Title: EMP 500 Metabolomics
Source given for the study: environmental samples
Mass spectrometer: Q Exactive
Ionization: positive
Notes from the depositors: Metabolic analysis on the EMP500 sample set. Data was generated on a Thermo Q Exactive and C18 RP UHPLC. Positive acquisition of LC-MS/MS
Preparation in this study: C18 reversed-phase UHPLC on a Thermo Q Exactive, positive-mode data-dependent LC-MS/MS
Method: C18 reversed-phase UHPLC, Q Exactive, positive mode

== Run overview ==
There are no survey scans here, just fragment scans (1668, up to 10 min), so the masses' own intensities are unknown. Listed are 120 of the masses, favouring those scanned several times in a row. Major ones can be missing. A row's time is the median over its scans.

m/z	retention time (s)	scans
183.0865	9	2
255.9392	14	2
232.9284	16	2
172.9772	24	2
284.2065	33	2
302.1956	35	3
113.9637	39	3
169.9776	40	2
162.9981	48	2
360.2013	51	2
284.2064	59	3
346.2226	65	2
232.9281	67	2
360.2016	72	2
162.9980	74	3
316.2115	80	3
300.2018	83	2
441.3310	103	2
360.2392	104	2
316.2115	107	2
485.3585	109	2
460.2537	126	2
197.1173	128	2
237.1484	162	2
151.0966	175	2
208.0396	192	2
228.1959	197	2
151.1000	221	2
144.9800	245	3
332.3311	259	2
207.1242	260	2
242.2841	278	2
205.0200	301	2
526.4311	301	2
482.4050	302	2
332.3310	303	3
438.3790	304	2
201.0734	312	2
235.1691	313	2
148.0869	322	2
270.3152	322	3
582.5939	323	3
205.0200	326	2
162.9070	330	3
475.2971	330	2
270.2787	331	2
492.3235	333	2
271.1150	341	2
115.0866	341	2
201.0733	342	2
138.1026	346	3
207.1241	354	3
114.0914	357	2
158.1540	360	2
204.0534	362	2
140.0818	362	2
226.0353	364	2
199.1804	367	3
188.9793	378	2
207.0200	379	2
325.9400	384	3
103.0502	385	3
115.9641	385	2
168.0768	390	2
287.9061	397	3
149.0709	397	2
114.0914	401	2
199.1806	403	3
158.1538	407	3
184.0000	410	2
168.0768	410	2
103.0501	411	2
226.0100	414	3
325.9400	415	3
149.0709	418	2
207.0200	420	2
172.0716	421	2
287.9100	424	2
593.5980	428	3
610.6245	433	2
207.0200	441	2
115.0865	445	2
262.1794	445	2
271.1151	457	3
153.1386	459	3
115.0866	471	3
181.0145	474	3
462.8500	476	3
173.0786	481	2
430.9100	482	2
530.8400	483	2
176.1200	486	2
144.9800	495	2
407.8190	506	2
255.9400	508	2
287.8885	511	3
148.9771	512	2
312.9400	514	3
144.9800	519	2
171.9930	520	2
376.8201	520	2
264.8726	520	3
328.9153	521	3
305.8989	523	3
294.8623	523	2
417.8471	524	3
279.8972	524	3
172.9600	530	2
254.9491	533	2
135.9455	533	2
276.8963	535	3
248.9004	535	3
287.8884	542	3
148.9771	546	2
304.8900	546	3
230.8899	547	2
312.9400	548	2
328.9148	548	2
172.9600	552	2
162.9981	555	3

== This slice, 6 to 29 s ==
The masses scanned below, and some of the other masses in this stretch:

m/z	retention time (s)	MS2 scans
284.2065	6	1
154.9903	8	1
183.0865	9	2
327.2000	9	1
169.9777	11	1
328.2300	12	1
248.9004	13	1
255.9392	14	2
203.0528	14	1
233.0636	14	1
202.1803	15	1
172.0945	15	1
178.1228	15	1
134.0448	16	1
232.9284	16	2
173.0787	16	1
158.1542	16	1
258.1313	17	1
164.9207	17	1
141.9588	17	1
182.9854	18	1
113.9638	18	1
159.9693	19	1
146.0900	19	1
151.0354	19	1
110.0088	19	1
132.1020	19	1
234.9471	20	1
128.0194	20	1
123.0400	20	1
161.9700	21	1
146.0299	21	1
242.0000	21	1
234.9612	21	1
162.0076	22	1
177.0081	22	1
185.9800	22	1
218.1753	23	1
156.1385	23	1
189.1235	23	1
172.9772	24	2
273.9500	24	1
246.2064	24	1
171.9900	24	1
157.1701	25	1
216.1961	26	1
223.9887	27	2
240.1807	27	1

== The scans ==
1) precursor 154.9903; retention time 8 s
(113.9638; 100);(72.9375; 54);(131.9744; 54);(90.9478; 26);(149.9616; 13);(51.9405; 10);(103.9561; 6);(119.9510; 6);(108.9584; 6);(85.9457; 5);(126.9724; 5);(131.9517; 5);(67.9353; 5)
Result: Reads as inorganic or metal-containing ion. Estimated probability 0.80.

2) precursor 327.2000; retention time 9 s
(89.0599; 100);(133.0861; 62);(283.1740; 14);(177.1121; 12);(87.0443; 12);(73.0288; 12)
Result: [M+H]+ of C14H30O8, probably heptaethylene glycol, OCCOCCOCCOCCOCCOCCOCCO. Estimated probability 0.74. Class: Organooxygen compounds.
Peaks:
  177.1121 C8H17O4+ (*CCOCCOCCOCCO)
  133.0861 C6H13O3+ (*CCOCCOCCO)
  89.0599 C4H9O2+ (*CCOCCO)
  87.0443 C4H7O2+
  73.0288 C3H5O2+
Candidates for C14H30O8 [M+H]+, with the chance of each:
  heptaethylene glycol, OCCOCCOCCOCCOCCOCCOCCO (0.74)
  other (0.26)

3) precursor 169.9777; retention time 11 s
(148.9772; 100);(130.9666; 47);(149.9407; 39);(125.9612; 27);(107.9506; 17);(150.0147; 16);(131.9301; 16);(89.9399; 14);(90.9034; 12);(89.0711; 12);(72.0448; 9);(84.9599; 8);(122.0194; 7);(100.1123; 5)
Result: Reads as inorganic or metal-containing ion. Estimated probability 0.80.

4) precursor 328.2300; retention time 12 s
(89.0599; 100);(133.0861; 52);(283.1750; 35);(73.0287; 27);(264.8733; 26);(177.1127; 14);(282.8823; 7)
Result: By mass alone: 89.0599 C4H9O2+, 73.0287 C3H5O2+. Often a marker: 89.0599 (polyethylene glycol unit); isomers are possible.

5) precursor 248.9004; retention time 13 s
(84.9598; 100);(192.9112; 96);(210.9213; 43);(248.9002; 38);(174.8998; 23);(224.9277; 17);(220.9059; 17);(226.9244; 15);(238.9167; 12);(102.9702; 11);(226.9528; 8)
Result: Reads as inorganic or metal-containing ion. Estimated probability 0.80.

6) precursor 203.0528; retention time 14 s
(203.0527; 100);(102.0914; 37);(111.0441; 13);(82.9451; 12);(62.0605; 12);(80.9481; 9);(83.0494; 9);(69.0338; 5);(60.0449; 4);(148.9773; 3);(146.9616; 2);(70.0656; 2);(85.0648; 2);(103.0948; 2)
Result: Tentative composition C6H12NaO6+.

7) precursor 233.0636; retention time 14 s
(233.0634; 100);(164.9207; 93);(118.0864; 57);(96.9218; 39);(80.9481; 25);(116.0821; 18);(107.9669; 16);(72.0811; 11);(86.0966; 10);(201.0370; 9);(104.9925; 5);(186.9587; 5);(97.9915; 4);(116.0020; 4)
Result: Not annotated.

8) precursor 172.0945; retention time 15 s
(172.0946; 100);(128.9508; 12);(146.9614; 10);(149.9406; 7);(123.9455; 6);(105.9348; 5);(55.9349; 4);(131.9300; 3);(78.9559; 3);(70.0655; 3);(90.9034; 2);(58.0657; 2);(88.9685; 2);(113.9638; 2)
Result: Tentative composition C6H15NNaO3+. This ion alone may not settle the call.

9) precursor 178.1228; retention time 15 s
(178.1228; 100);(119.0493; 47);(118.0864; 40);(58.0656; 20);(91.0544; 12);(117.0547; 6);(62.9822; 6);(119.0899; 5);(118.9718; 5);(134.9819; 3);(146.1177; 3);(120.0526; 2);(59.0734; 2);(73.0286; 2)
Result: Tentatively trimethyl(phenacyl)azanium, C[N+](C)(C)CC(=O)c1ccccc1 (C11H16NO, [M]+). Estimated probability 0.55.
Peaks:
  178.1228 C11H16NO+ precursor
  119.0493 C8H7O+ (C3H9N lost)
  91.0544 C7H7+ (C4H9NO lost)
  58.0656 C3H8N+
Candidates for C11H16NO [M]+, with the chance of each:
  trimethyl(phenacyl)azanium, C[N+](C)(C)CC(=O)c1ccccc1 (0.55)
  other (0.45)

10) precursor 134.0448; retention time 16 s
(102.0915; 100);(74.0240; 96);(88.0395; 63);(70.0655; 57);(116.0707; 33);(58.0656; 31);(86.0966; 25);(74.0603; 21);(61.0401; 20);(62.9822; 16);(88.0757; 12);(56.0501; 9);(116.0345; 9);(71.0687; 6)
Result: [M+H]+ of C4H7NO4, probably Aspartic acid, NC(CC(=O)O)C(=O)O.

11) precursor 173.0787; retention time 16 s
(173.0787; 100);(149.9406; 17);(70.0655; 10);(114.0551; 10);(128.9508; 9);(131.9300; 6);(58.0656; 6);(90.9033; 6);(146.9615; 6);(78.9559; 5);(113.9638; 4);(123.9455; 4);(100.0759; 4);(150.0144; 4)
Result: By mass alone: 114.0551 C5H8NO2+, 100.0759 C5H10NO+, 70.0655 C4H8N+. Often a marker: 70.0655 (proline immonium); isomers are possible.

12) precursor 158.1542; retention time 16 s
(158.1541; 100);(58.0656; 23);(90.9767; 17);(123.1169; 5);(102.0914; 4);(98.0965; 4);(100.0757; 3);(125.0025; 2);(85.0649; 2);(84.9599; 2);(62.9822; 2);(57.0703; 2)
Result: [M+H]+ of C9H19NO, probably 2,2,6,6-Tetramethyl-4-piperidinol, CC1(C)CC(O)CC(C)(C)N1. Estimated probability 0.71.
Peaks:
  158.1541 C9H20NO+ precursor
  123.1169 C9H15+ (H2O + NH3 lost)
  102.0914 C5H12NO+ (C4H8 lost)
  100.0757 C5H10NO+ (C4H10 lost)
  98.0965 C6H12N+ (C3H8O lost)
  85.0649 C5H9O+ (C4H11N lost)
  58.0656 C3H8N+
  57.0703 C4H9+
Candidates for C9H19NO [M+H]+, with the chance of each:
  2,2,6,6-Tetramethyl-4-piperidinol, CC1(C)CC(O)CC(C)(C)N1 (0.71)
  other (0.29)

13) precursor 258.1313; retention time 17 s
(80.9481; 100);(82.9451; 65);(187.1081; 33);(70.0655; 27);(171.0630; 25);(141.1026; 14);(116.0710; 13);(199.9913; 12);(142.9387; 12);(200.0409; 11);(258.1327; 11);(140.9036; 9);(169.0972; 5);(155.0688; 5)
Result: Tentative composition C10H21NNaO5+. This ion alone may not settle the call. Some main peaks are unassigned, so the spectrum may be mixed.

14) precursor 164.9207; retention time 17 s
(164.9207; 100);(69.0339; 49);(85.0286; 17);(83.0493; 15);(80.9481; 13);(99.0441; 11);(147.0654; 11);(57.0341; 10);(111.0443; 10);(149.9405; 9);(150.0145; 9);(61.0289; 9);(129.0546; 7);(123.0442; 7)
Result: No annotation.

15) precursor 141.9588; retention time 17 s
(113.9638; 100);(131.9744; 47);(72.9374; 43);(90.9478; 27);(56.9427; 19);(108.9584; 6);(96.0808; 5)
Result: Reads as inorganic or metal-containing ion. Estimated probability 0.80.

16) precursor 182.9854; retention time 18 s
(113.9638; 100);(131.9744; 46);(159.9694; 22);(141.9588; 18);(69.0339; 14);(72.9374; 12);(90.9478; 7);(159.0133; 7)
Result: Reads as inorganic or metal-containing ion. Estimated probability 0.80.

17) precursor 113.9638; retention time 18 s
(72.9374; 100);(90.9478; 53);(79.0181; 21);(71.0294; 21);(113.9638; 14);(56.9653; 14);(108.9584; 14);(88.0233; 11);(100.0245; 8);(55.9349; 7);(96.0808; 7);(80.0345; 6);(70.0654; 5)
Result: Probably not a sample metabolite as such: iron adduct ion, FeC2H4NO+. Estimated probability 0.97.

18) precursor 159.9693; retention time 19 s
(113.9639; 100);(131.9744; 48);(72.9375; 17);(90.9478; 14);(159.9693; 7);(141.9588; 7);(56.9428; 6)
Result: Reads as inorganic or metal-containing ion. Estimated probability 0.80.

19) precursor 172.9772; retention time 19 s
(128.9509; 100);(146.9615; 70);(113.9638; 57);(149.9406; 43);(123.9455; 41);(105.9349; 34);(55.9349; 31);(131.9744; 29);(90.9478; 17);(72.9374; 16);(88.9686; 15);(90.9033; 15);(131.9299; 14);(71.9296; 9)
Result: Reads as inorganic or metal-containing ion. Estimated probability 0.80.

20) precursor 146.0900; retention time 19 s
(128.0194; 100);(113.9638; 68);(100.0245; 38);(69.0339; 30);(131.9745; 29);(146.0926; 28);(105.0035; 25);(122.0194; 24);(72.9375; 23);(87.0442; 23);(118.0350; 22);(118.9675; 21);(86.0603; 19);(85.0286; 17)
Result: Ion C5H12N3O2+, likely [M+H]+ of C5H11N3O2; structure open. Some main peaks are unassigned, so the spectrum may be mixed.

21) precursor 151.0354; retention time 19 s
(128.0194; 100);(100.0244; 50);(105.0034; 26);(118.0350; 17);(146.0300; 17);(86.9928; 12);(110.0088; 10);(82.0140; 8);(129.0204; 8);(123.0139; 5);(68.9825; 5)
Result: Probably not a sample metabolite as such: magnesium adduct ion, MgC5H7N2O2+. Estimated probability 0.79.

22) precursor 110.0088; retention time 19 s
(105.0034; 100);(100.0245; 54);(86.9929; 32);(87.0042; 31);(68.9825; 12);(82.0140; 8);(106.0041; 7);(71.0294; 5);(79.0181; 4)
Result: Probably not a sample metabolite as such: magnesium adduct ion, MgC3H4NO2+. Estimated probability 0.88.

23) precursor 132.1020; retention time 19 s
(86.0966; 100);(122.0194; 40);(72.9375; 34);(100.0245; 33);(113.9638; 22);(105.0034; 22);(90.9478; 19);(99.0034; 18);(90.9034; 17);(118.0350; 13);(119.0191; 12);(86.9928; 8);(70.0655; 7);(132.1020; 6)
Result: Ion C6H14NO2+, likely [M+H]+ of C6H13NO2; structure open. Some main peaks are unassigned, so the spectrum may be mixed.

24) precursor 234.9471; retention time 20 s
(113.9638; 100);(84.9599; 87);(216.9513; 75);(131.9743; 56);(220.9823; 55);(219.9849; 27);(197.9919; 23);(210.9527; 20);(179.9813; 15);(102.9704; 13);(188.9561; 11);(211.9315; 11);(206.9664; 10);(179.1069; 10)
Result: Reads as inorganic or metal-containing ion. Estimated probability 0.65.

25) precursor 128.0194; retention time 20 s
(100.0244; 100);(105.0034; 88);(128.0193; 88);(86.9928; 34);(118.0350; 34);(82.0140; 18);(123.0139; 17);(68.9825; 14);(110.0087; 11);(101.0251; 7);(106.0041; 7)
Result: Probably not a sample metabolite as such: magnesium adduct ion, MgC3H6NO3+. Estimated probability 0.73.

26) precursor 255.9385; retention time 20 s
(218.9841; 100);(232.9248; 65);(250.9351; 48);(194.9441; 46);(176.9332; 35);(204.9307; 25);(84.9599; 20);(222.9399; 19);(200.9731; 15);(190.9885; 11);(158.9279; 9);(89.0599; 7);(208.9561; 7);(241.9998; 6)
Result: Reads as inorganic or metal-containing ion. Estimated probability 0.80.

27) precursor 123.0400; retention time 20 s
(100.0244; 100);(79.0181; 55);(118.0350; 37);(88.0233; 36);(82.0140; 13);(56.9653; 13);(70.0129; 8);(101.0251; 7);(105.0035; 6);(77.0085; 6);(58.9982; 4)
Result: Probably not a sample metabolite as such: magnesium adduct ion, MgC4H7N2O+. A better scan would help confirm this. Estimated probability 0.83.

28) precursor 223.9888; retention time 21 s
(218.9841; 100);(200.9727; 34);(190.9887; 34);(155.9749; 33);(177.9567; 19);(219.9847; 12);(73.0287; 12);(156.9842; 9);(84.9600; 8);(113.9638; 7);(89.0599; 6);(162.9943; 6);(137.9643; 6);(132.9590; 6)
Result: Reads as metal adduct ion. Estimated probability 0.58.

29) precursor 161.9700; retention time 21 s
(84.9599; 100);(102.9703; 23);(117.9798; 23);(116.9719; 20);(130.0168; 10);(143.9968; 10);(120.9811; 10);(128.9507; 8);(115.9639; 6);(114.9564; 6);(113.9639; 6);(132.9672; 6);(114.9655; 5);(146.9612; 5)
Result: Reads as inorganic or metal-containing ion. Estimated probability 0.80.

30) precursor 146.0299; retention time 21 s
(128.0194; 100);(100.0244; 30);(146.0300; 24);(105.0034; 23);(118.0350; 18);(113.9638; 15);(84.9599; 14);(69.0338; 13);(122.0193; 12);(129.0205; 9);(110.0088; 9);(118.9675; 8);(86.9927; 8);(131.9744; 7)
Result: Probably not a sample metabolite as such: magnesium adduct ion, MgC3H8NO4+. Estimated probability 0.95.

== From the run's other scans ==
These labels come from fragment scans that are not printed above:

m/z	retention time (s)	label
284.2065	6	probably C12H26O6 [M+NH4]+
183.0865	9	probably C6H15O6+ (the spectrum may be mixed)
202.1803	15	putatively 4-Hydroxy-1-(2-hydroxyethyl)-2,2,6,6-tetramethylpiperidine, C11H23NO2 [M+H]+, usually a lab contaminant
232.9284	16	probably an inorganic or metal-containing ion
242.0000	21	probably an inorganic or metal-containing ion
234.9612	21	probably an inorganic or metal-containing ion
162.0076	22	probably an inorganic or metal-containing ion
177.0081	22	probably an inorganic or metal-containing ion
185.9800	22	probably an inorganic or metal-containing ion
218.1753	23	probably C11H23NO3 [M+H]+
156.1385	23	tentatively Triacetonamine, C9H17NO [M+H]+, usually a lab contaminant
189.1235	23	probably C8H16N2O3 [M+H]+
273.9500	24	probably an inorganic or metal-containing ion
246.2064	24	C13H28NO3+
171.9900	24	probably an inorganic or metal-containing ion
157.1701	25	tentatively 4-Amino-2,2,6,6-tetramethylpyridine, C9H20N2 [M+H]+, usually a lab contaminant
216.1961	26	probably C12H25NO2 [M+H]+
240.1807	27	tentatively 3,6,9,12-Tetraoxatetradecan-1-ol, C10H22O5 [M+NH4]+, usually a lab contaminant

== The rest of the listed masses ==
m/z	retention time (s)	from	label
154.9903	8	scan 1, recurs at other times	probably an inorganic or metal-containing ion (perhaps background, or a peak's tail)
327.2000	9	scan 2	likely heptaethylene glycol, C14H30O8 [M+H]+, usually a lab contaminant
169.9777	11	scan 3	probably an inorganic or metal-containing ion
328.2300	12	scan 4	unlabelled
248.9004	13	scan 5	probably an inorganic or metal-containing ion
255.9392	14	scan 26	probably an inorganic or metal-containing ion
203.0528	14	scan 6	tentatively C6H12NaO6+
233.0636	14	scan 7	unlabelled
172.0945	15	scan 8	tentatively C6H15NNaO3+
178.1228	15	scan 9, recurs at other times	tentatively trimethyl(phenacyl)azanium, C11H16NO [M]+ (perhaps background, or a peak's tail)
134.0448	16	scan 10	likely Aspartic acid, C4H7NO4 [M+H]+
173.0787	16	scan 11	unlabelled
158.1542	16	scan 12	likely 2,2,6,6-Tetramethyl-4-piperidinol, C9H19NO [M+H]+, usually a lab contaminant
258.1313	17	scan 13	tentatively C10H21NNaO5+ (the spectrum may be mixed)
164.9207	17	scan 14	unlabelled
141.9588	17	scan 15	probably an inorganic or metal-containing ion
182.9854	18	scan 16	probably an inorganic or metal-containing ion
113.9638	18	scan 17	probably an iron adduct ion
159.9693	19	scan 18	probably an inorganic or metal-containing ion
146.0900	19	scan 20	probably C5H11N3O2 [M+H]+ (the spectrum may be mixed)
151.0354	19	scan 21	probably a magnesium adduct ion
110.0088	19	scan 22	probably a magnesium adduct ion
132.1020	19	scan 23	probably C6H13NO2 [M+H]+ (the spectrum may be mixed)
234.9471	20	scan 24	probably an inorganic or metal-containing ion
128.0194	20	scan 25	probably a magnesium adduct ion
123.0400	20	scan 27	probably a magnesium adduct ion
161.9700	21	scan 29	probably an inorganic or metal-containing ion
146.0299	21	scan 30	probably a magnesium adduct ion
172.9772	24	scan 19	probably an inorganic or metal-containing ion
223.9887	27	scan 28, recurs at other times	probably a metal adduct ion (perhaps background, or a peak's tail)